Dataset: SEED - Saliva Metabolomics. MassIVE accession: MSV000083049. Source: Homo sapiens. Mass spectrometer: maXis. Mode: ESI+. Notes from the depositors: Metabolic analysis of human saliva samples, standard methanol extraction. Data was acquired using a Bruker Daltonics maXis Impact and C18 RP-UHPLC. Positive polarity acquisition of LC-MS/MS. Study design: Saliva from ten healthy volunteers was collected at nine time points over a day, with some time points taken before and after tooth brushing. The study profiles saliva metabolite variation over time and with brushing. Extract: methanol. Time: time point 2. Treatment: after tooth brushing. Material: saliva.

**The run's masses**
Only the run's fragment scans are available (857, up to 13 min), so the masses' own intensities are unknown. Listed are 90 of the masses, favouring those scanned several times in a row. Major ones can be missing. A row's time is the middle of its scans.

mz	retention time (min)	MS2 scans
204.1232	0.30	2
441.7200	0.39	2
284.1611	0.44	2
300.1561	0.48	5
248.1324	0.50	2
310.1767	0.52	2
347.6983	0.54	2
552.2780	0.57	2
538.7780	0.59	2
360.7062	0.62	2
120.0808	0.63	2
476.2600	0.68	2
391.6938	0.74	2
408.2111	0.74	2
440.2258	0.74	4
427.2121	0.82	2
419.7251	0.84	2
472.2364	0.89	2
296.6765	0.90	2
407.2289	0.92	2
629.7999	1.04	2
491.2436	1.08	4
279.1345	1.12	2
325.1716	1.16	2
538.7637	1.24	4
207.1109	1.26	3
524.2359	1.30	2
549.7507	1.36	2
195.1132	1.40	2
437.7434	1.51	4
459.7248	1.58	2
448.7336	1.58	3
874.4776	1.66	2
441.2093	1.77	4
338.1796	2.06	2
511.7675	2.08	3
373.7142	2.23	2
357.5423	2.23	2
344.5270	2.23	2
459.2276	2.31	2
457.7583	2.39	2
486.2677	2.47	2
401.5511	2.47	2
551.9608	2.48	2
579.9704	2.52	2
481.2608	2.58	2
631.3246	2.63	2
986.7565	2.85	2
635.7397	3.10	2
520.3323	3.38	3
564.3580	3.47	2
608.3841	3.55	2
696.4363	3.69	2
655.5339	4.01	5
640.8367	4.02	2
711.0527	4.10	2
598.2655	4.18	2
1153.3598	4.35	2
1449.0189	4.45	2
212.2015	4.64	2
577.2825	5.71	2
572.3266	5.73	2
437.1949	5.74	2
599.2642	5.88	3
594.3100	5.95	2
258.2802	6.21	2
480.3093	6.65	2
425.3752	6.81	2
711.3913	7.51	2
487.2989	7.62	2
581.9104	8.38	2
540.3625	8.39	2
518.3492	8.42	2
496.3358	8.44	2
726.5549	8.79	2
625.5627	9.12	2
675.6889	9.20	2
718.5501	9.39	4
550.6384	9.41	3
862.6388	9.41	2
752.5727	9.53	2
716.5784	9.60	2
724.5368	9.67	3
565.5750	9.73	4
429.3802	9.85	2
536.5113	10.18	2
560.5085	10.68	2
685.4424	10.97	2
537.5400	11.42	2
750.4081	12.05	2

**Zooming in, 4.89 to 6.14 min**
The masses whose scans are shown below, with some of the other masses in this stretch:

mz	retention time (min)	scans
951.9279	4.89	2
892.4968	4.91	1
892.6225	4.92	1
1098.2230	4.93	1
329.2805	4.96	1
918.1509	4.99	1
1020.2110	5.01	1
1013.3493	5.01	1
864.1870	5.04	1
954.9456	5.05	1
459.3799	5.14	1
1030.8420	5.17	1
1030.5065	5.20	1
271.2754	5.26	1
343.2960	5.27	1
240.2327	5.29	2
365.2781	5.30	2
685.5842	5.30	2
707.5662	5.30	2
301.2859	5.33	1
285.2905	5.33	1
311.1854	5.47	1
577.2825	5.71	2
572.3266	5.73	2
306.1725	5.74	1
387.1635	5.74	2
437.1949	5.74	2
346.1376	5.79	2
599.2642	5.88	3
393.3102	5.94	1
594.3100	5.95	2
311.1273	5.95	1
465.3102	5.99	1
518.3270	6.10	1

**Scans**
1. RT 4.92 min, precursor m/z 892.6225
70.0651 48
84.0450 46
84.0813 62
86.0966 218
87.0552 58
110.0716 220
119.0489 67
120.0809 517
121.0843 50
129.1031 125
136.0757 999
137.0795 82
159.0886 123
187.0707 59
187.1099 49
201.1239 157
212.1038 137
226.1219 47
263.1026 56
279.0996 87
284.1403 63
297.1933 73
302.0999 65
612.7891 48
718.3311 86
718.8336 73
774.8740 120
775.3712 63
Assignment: Fragments with one fitting formula: 136.0757 C8H10NO+, 120.0809 C8H10N+, 87.0552 C3H7N2O+, 86.0966 C5H12N+, 84.0813 C5H10N+.

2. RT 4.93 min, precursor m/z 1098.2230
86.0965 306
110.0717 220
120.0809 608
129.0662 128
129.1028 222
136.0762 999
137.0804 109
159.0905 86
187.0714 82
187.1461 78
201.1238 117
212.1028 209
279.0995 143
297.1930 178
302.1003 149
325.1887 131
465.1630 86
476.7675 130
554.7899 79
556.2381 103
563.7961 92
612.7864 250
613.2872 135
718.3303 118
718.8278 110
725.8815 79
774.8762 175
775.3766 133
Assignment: Fragments with one fitting formula: 136.0762 C8H10NO+, 129.1028 C6H13N2O+, 129.0662 C5H9N2O2+, 120.0809 C8H10N+, 86.0965 C5H12N+.

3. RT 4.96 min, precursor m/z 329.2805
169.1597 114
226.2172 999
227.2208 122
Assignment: The ion is C18H37N2O3+.
Annotated peaks:
- m/z 169.1597 C11H21O+ loss of C7H16N2O2
- m/z 226.2172 C14H28NO+ loss of C4H9NO2

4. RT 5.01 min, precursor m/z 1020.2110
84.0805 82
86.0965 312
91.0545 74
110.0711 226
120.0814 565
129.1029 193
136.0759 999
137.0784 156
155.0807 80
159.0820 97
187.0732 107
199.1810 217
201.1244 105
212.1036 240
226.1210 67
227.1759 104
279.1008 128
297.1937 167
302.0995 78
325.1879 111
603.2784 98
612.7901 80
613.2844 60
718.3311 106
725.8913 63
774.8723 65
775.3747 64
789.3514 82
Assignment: Fragments with one fitting formula: 136.0759 C8H10NO+, 129.1029 C6H13N2O+, 120.0814 C8H10N+, 110.0711 C5H8N3+, 91.0545 C7H7+, 86.0965 C5H12N+, 84.0805 C5H10N+.

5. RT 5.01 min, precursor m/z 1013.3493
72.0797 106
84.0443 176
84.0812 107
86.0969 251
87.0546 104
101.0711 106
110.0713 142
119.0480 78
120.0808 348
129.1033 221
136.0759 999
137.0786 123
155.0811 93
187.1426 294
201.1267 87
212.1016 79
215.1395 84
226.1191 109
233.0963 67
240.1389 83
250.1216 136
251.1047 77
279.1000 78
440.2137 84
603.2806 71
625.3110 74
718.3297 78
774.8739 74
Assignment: Fragments with one fitting formula: 136.0759 C8H10NO+, 120.0808 C8H10N+, 110.0713 C5H8N3+, 101.0711 C4H9N2O+, 87.0546 C3H7N2O+, 86.0969 C5H12N+, 84.0812 C5H10N+, 84.0443 C4H6NO+.

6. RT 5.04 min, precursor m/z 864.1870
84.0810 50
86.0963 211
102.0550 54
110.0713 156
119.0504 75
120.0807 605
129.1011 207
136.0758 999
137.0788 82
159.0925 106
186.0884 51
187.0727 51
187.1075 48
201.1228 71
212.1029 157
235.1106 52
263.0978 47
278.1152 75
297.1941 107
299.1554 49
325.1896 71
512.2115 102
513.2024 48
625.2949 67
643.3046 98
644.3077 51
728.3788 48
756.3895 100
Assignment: Fragments with one fitting formula: 136.0758 C8H10NO+, 120.0807 C8H10N+, 110.0713 C5H8N3+, 102.0550 C4H8NO2+, 86.0963 C5H12N+, 84.0810 C5H10N+.

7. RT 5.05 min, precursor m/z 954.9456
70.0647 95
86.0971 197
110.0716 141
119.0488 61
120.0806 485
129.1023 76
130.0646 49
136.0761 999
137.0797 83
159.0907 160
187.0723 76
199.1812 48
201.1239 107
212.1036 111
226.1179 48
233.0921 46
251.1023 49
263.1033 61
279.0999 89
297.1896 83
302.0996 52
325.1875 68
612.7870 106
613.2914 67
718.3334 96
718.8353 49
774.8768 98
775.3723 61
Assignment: Fragments with one fitting formula: 136.0761 C8H10NO+, 129.1023 C6H13N2O+, 120.0806 C8H10N+, 86.0971 C5H12N+, 70.0647 C4H8N+.

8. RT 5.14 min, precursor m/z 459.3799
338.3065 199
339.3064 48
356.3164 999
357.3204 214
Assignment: Tentatively CCCCCCCCC(O)C(O)CCCCCCCC(=O)NCCC[N+](C)(C)CC(=O)[O-] or a related isomer (C25H50N2O5, [M+H]+). Likely class: Carboxylic acids and derivatives.
Annotated peaks:
- m/z 338.3065 C21H40NO2+ loss of C4H11NO3
- m/z 356.3164 C21H42NO3+ loss of C4H9NO2

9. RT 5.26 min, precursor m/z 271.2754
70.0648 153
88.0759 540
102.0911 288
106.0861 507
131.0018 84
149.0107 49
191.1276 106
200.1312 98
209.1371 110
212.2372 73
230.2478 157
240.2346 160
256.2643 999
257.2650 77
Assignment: The ion is C16H35N2O+. This scan alone may not settle the call.

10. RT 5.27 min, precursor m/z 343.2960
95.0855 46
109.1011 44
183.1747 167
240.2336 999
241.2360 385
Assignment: Best ion formula, uncertain: C19H39N2O3+. This scan alone may not settle the call.

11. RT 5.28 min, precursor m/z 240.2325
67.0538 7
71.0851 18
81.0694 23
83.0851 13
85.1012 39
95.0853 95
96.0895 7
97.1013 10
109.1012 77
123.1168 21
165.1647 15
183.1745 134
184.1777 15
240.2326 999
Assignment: Best ion formula, uncertain: C15H30NO+.
Annotated peaks:
- m/z 67.0538 C5H7+ loss of C10H23NO
- m/z 71.0851 C5H11+ loss of C10H19NO
- m/z 81.0694 C6H9+ loss of C9H21NO
- m/z 83.0851 C6H11+ loss of C9H19NO
- m/z 85.1012 C6H13+ loss of C9H17NO
- m/z 95.0853 C7H11+ loss of C8H19NO
- m/z 97.1013 C7H13+ loss of C8H17NO
- m/z 109.1012 C8H13+ loss of C7H17NO
- m/z 123.1168 C9H15+ loss of C6H15NO
- m/z 165.1647 C12H21+ loss of C3H9NO
- m/z 183.1745 C12H23O+ loss of C3H7N
- m/z 240.2326 precursor

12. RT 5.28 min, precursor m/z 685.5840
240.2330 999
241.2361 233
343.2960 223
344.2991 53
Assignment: The ion is C38H77N4O6+.
Annotated peaks:
- m/z 240.2330 C15H30NO+
- m/z 343.2960 C19H39N2O3+

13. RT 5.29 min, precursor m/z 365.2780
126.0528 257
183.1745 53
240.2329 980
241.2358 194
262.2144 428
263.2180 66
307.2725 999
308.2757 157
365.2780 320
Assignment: Lauramidopropyl betaine, CCCCCCCCCCCC(=O)NCCC[N+](C)(C)CC(=O)[O-] or a close isomer (C19H38N2O3, [M+Na]+). Likely class: Carboxylic acids and derivatives.
Annotated peaks:
- m/z 126.0528 C4H9NNaO2+
- m/z 183.1745 C12H23O+ loss of C7H15N2NaO2
- m/z 240.2329 C15H30NO+ loss of C4H8NNaO2
- m/z 262.2144 C15H29NNaO+ loss of C4H9NO2
- m/z 307.2725 C17H36N2NaO+ loss of C2H2O2
- m/z 365.2780 precursor

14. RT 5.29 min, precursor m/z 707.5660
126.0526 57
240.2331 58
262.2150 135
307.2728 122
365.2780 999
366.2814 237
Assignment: Comes out with scan 13, and together they fit one molecule, C19H38N2O3, as [M+Na]+ there and [2M+Na]+ here. The ion is then C38H76N4NaO6+.
Annotated peaks:
- m/z 126.0526 C4H9NNaO2+
- m/z 240.2331 C15H30NO+
- m/z 262.2150 C15H29NNaO+
- m/z 307.2728 C17H36N2NaO+
- m/z 365.2780 C19H38N2NaO3+

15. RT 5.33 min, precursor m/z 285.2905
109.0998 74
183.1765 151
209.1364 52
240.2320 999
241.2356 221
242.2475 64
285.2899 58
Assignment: C17H37N2O+; most likely C17H36N2O as [M+H]+. No structure assigned. This scan alone may not settle the call.
Annotated peaks:
- m/z 240.2320 C15H30NO+ loss of C2H7N
- m/z 242.2475 C15H32NO+ loss of C2H5N
- m/z 285.2899 precursor
Chance of each structure for C17H36N2O [M+H]+:
- N-[3-(Dimethylamino)propyl]dodecanamide, CCCCCCCCCCCC(=O)NCCCN(C)C: 38%
- N-[2-(dimethylamino)ethyl]tridecanamide, CCCCCCCCCCCCC(=O)NCCN(C)C: 10%
- N-[3-(ethylamino)propyl]dodecanamide, CCCCCCCCCCCC(=O)NCCCNCC: 7%
- not listed: 45%

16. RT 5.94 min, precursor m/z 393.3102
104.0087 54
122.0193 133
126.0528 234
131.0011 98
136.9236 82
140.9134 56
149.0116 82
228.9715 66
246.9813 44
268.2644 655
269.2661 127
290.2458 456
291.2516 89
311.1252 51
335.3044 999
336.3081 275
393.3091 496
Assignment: The ion is C21H42N2NaO3+. Another ion of the same compound would help confirm this.
Annotated peaks:
- m/z 126.0528 C4H9NNaO2+
- m/z 268.2644 C17H34NO+ loss of C4H8NNaO2
- m/z 290.2458 C17H33NNaO+ loss of C4H9NO2
- m/z 393.3091 precursor

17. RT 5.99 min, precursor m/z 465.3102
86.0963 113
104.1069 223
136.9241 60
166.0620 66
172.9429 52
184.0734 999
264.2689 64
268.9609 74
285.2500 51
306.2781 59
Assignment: Best ion formula, uncertain: C22H46N2O6P+.
Annotated peaks:
- m/z 86.0963 C5H12N+
- m/z 104.1069 C5H14NO+
- m/z 166.0620 C5H13NO3P+
- m/z 184.0734 C5H15NO4P+
- m/z 264.2689 C18H34N+
- m/z 306.2781 C20H36NO+

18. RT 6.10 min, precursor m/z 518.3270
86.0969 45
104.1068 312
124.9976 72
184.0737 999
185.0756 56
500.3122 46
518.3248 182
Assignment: lysophosphatidylcholine; LPC 18:3; C26H48NO7P; [M+H]+. The chain is known only by its carbons and double bonds.
Annotated peaks:
- m/z 86.0969 C5H12N+
- m/z 104.1068 C5H14NO+
- m/z 184.0737 C5H15NO4P+
- m/z 500.3122 C26H47NO6P+ loss of H2O
- m/z 518.3248 precursor

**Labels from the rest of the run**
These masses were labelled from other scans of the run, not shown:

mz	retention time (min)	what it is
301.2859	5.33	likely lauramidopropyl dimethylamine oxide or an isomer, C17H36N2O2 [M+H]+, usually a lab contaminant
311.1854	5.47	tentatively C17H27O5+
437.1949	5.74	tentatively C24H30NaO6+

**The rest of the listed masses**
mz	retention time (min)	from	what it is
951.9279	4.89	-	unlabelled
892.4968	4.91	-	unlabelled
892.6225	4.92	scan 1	unlabelled
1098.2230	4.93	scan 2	unlabelled
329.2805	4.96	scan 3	C18H37N2O3+
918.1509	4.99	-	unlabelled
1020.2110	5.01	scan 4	unlabelled
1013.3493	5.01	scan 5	unlabelled
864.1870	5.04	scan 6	unlabelled
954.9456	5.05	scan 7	unlabelled
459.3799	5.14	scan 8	tentatively CCCCCCCCC(O)C(O)CCCCCCCC(=O)NCCC[N+](C)(C)CC(=O)[O-] or an isomer, C25H50N2O5 [M+H]+
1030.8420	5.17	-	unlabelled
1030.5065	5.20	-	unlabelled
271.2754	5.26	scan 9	probably C16H35N2O+
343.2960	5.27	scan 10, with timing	probably [M+H]+ of the molecule that gives 365.2781 (Lauramidopropyl betaine or an isomer), usually a lab contaminant
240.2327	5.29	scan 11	tentatively C15H30NO+
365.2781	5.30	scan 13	Lauramidopropyl betaine or an isomer, C19H38N2O3 [M+Na]+, usually a lab contaminant
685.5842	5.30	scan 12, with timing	probably [2M+H]+ of the molecule that gives 365.2781 (Lauramidopropyl betaine or an isomer), usually a lab contaminant
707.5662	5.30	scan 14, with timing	probably [2M+Na]+ of the molecule that gives 365.2781 (Lauramidopropyl betaine or an isomer), usually a lab contaminant
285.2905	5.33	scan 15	probably C17H36N2O [M+H]+
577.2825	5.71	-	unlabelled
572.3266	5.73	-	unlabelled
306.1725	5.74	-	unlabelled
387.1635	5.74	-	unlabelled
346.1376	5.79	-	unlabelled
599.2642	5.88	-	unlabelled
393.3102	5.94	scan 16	probably C21H42N2NaO3+
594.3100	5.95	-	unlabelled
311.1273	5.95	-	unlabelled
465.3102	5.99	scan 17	tentatively C22H46N2O6P+
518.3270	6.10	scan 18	LPC 18:3, C26H48NO7P [M+H]+

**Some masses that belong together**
- At 5.30 min, 4 masses probably come from one molecule, Lauramidopropyl betaine or an isomer (C19H38N2O3), usually a lab contaminant: 365.2781 [M+Na]+, 343.2960 [M+H]+, 685.5842 [2M+H]+ and 707.5662 [2M+Na]+.